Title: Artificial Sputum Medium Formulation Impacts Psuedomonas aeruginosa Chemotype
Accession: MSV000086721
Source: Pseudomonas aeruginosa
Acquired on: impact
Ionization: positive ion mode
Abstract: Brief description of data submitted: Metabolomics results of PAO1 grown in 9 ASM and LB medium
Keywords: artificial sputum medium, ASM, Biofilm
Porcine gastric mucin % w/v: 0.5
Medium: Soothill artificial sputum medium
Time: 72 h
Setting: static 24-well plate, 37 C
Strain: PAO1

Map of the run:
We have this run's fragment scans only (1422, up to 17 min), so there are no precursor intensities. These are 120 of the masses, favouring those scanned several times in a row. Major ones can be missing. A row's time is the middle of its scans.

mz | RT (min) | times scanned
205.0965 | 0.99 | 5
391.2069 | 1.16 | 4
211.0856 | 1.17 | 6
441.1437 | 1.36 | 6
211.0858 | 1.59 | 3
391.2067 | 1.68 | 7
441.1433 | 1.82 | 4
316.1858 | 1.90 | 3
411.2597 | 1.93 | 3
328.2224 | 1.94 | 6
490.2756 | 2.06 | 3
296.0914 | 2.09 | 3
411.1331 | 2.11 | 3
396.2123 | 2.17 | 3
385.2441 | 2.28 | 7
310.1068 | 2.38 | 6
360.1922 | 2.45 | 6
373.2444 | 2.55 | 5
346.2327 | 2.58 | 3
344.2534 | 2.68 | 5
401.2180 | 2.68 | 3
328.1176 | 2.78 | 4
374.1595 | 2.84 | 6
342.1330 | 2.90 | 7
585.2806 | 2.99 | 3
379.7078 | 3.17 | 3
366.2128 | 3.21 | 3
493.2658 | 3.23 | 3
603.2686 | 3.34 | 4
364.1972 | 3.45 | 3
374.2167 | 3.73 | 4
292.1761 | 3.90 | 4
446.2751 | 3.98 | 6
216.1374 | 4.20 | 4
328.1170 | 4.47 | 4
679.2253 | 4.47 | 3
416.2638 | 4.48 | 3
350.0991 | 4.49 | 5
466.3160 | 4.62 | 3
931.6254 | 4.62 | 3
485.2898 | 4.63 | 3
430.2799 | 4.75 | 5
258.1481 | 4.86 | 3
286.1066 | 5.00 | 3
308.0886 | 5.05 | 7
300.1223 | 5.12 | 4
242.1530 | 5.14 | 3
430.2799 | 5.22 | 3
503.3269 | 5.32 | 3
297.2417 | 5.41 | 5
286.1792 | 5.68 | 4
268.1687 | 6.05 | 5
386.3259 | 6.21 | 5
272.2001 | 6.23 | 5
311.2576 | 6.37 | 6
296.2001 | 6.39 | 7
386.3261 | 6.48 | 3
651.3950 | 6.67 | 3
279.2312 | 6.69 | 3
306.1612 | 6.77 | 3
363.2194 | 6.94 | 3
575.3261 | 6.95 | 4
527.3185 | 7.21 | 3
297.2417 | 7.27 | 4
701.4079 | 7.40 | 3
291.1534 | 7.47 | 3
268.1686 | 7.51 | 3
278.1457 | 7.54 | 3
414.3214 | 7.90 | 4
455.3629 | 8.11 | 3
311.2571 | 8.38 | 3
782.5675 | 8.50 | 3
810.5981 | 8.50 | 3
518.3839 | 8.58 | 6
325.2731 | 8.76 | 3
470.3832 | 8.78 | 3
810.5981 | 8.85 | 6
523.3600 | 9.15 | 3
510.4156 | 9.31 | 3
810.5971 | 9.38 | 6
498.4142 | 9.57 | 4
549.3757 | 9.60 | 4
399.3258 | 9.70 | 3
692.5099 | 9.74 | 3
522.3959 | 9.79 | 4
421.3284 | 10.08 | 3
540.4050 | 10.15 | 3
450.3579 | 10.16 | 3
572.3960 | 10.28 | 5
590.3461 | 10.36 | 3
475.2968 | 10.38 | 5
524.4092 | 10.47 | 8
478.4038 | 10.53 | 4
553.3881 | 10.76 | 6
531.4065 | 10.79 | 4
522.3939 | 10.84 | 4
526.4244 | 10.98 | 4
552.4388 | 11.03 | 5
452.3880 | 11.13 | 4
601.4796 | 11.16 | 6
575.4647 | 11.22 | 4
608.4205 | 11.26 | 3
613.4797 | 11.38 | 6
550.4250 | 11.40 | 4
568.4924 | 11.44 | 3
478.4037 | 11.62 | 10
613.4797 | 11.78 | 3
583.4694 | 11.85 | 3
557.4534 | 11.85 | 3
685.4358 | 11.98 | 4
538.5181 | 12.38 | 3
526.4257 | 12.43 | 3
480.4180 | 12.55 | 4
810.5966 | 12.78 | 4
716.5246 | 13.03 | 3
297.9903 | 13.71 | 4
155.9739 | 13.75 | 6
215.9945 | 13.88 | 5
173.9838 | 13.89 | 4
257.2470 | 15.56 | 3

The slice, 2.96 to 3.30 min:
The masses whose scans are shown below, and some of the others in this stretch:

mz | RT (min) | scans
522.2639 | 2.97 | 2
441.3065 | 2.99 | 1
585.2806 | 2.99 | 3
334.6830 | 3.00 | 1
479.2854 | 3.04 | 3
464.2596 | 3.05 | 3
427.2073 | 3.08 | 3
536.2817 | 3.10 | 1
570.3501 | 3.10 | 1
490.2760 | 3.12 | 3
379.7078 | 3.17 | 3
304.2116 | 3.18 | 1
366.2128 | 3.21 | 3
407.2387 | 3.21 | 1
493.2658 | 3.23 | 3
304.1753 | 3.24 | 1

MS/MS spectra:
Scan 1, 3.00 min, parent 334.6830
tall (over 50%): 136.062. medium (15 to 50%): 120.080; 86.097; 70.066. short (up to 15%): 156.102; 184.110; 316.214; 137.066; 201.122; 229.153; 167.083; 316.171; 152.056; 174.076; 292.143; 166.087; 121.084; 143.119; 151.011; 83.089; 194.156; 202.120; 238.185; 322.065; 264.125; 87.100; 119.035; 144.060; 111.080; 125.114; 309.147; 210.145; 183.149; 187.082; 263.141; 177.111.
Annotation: Small ions: 120.080 C8H10N+, 70.066 C4H8N+. Possible markers: 120.080 (phenylalanine immonium), 70.066 (proline immonium).

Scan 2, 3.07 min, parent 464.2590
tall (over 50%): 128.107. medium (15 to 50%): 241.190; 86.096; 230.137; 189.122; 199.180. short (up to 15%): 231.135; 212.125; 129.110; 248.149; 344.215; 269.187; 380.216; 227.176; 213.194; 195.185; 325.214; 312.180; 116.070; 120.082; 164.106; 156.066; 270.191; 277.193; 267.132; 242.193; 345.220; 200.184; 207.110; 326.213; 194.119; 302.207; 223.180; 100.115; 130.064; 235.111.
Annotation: Small ions: 116.070 C5H10NO2+, 86.096 C5H12N+. Possible markers: 86.096 (leucine or isoleucine immonium).

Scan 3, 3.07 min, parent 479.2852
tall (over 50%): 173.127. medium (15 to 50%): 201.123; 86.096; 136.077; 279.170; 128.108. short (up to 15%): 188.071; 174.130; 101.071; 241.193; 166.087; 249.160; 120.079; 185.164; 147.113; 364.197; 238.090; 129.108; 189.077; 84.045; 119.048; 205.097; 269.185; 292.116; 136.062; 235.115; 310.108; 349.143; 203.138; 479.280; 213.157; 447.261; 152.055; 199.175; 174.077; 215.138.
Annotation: Likely formula C24H38N4O6 ([M+H]+, ion C24H39N4O6+). (p = 0.78).
Fragment ions: 86.096 C5H12N+; 101.071 C4H9N2O+; 119.048 C8H7O+; 173.127 C8H17N2O2+; 185.164 C10H21N2O+; 188.071 C11H10NO2+; 189.077 C9H9N4O+; 201.123 C9H17N2O3+; 203.138 C9H19N2O3+; 205.097 C11H13N2O2+; 241.193 C18H25+; 249.160 C14H21N2O2+; 269.185 C14H25N2O3+; 279.170 C15H23N2O3+; 447.261 C23H35N4O5+; 479.280 C24H39N4O6+ (precursor)

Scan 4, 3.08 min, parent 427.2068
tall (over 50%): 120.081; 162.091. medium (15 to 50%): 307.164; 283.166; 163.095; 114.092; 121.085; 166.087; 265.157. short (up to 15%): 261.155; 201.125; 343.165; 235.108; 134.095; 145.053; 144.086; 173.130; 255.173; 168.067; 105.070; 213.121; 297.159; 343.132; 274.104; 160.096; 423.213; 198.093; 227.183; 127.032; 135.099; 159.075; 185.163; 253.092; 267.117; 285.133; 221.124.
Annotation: Likely formula C20H30N2O8 ([M+H]+, ion C20H31N2O8+). (p = 0.91). Likely class: Carboxylic acids and derivatives. This scan alone may not settle the call.
Fragment ions: 105.070 C8H9+; 120.081 C8H10N+; 134.095 C9H12N+; 160.096 C7H14NO3+; 162.091 C10H12NO+; 166.087 C9H12NO2+; 235.108 C12H15N2O3+; 253.092 C9H17O8+; 255.173 C18H23O+; 265.157 C19H21O+; 267.117 C9H19N2O7+; 283.166 C14H23N2O4+; 285.133 C14H21O6+; 297.159 C18H21N2O2+; 307.164 C16H23N2O4+; 343.165 C19H23N2O4+

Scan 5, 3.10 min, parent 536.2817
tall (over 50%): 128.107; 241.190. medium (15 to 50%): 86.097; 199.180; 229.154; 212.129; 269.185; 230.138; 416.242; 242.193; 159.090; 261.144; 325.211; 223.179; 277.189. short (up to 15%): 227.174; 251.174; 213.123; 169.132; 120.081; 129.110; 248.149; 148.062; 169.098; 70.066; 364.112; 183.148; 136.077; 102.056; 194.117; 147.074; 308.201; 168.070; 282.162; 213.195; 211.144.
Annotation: Small ions: 128.107 C7H14NO+, 120.081 C8H10N+, 86.097 C5H12N+, 70.066 C4H8N+. Possible markers: 86.097 (leucine or isoleucine immonium).

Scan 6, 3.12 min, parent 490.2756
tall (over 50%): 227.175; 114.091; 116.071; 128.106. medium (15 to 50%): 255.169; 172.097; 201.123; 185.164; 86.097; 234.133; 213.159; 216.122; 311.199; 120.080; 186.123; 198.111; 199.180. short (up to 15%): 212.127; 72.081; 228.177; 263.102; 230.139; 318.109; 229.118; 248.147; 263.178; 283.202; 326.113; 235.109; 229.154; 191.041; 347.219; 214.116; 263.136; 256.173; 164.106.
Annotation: Likely formula C22H39N3O9 ([M+H]+, ion C22H40N3O9+). (p = 0.80). Likely class: Carboxylic acids and derivatives. This scan alone may not settle the call.
Fragment ions: 72.081 C4H10N+; 86.097 C5H12N+; 114.091 C6H12NO+; 116.071 C5H10NO2+; 120.080 C8H10N+; 128.106 C7H14NO+; 164.106 C10H14NO+; 172.097 C8H14NO3+; 185.164 C10H21N2O+; 186.123 C8H16N3O2+; 198.111 C10H16NO3+; 199.180 C11H23N2O+; 201.123 C9H17N2O3+; 212.127 C11H18NO3+; 213.159 C11H21N2O2+; 216.122 C10H18NO4+; 227.175 C12H23N2O2+; 229.118 C10H17N2O4+; 229.154 C11H21N2O3+; 230.139 C11H20NO4+; 234.133 C10H20NO5+; 235.109 C15H13N3+•; 248.147 C11H22NO5+; 255.169 C13H23N2O3+; 263.102 C13H15N2O4+; 263.178 C20H23+; 283.202 C15H27N2O3+; 311.199 C21H27O2+

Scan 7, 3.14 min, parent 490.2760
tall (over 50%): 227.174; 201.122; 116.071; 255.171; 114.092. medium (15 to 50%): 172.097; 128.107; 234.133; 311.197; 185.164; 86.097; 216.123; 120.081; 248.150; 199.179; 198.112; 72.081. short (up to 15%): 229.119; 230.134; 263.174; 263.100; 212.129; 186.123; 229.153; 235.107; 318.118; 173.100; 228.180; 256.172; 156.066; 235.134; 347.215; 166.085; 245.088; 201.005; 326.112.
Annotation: Likely formula C22H39N3O9 ([M+H]+, ion C22H40N3O9+). (p = 0.83). Likely class: Carboxylic acids and derivatives. This scan alone may not settle the call.
Fragment ions: 72.081 C4H10N+; 86.097 C5H12N+; 114.092 C6H12NO+; 116.071 C5H10NO2+; 120.081 C8H10N+; 128.107 C7H14NO+; 166.085 C9H12NO2+; 172.097 C8H14NO3+; 185.164 C10H21N2O+; 186.123 C8H16N3O2+; 198.112 C10H16NO3+; 199.179 C11H23N2O+; 201.122 C9H17N2O3+; 212.129 C11H18NO3+; 216.123 C10H18NO4+; 227.174 C12H23N2O2+; 229.119 C10H17N2O4+; 229.153 C11H21N2O3+; 234.133 C10H20NO5+; 235.107 C12H15N2O3+; 248.150 C14H20N2O2+•; 255.171 C13H23N2O3+; 263.174 C15H23N2O2+; 311.197 C16H27N2O4+; 318.118 C13H20NO8+; 347.215 C16H31N2O6+

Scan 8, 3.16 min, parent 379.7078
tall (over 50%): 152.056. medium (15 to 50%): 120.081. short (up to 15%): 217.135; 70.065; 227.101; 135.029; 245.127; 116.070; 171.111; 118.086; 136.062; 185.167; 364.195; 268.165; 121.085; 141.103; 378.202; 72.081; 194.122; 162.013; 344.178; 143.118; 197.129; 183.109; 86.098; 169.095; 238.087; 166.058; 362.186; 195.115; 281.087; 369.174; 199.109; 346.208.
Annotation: Small ions: 120.081 C8H10N+, 118.086 C5H12NO2+, 116.070 C5H10NO2+, 70.065 C4H8N+. Possible markers: 120.081 (phenylalanine immonium).

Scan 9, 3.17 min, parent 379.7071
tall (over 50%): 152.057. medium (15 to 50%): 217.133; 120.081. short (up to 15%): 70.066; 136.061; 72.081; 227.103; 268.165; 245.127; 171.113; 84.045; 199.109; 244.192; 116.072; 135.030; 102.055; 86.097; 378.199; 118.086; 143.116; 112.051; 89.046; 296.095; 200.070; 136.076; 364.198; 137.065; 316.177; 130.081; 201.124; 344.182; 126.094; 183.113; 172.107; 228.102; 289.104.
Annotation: Small ions: 120.081 C8H10N+, 84.045 C4H6NO+, 72.081 C4H10N+, 70.066 C4H8N+. Possible markers: 120.081 (phenylalanine immonium).

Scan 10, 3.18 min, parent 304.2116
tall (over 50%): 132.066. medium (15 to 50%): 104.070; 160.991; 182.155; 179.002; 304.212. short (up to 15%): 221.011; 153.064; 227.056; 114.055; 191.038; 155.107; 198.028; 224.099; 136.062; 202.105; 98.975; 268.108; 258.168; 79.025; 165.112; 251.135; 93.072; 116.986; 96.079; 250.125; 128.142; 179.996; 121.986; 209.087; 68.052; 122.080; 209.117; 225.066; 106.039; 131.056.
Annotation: Small ions: 155.107 C9H15O2+, 132.066 C5H10NO3+, 114.055 C5H8NO2+, 106.039 C5H4N3+, 104.070 C4H10NO2+.

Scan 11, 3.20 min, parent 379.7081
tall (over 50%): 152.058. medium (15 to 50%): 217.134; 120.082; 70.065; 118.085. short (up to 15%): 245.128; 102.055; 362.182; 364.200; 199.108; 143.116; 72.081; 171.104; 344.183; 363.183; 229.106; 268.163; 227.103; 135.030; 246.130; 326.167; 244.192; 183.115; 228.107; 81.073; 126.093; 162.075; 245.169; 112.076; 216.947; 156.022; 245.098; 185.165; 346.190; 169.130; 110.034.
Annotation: Small ions: 118.085 C5H12NO2+, 102.055 C4H8NO2+, 72.081 C4H10N+, 70.065 C4H8N+. Possible markers: 70.065 (proline immonium).

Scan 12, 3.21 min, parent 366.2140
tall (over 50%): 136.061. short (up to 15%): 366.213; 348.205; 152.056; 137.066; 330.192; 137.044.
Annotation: Tentative composition C17H28N5O4+. (p = 0.72).
Fragment ions: 136.061 C5H6N5+; 152.056 C5H6N5O+; 330.192 C17H24N5O2+; 366.213 C17H28N5O4+ (precursor)

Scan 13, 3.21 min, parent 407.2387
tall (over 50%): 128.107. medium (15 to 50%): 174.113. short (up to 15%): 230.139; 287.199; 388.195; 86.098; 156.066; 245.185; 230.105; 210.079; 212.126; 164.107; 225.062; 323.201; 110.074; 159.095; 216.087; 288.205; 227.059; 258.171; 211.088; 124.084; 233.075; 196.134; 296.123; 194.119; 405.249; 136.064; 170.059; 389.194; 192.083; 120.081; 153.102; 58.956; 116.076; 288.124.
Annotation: Tentative composition C18H35N2O8+. This scan alone may not settle the call. (p = 0.67).
Fragment ions: 128.107 C7H14NO+; 156.066 C7H10NO3+; 164.107 C10H14NO+; 196.134 C11H18NO2+; 230.139 C11H20NO4+; 245.185 C12H25N2O3+

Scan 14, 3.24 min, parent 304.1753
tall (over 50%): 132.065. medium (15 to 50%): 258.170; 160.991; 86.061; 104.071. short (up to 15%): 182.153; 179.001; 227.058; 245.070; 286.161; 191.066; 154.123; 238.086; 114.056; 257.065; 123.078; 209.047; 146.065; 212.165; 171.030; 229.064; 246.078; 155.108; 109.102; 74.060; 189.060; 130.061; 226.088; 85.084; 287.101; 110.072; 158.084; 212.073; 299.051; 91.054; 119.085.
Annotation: Tentative composition C14H26NO6+. (p = 0.77).
Fragment ions: 74.060 C3H8NO+; 132.065 C5H10NO3+; 154.123 C9H16NO+; 182.153 C11H20NO+; 212.165 C12H22NO2+; 258.170 C13H24NO4+

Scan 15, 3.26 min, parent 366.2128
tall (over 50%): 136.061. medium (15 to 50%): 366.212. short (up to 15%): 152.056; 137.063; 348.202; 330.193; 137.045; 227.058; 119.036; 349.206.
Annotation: Tentative composition C17H28N5O4+. (p = 0.72).
Fragment ions: 136.061 C5H6N5+; 137.045 C5H5N4O+; 152.056 C5H6N5O+; 330.193 C17H24N5O2+; 348.202 C17H26N5O3+; 366.212 C17H28N5O4+ (precursor)

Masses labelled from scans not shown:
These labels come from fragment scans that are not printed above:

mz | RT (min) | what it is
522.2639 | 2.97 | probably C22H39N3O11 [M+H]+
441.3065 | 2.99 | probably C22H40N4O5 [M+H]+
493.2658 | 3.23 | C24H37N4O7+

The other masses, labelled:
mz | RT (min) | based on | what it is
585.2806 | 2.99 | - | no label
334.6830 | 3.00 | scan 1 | no label
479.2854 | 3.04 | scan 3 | probably C24H38N4O6 [M+H]+
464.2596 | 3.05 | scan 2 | no label
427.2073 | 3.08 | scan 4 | probably C20H30N2O8 [M+H]+
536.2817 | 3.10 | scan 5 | no label
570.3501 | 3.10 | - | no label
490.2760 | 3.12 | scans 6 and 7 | probably C22H39N3O9 [M+H]+
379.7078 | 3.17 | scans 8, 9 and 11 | no label
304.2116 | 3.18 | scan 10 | no label
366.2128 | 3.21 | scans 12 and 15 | tentatively C17H28N5O4+
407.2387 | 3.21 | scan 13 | tentatively C18H35N2O8+
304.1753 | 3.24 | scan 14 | tentatively C14H26NO6+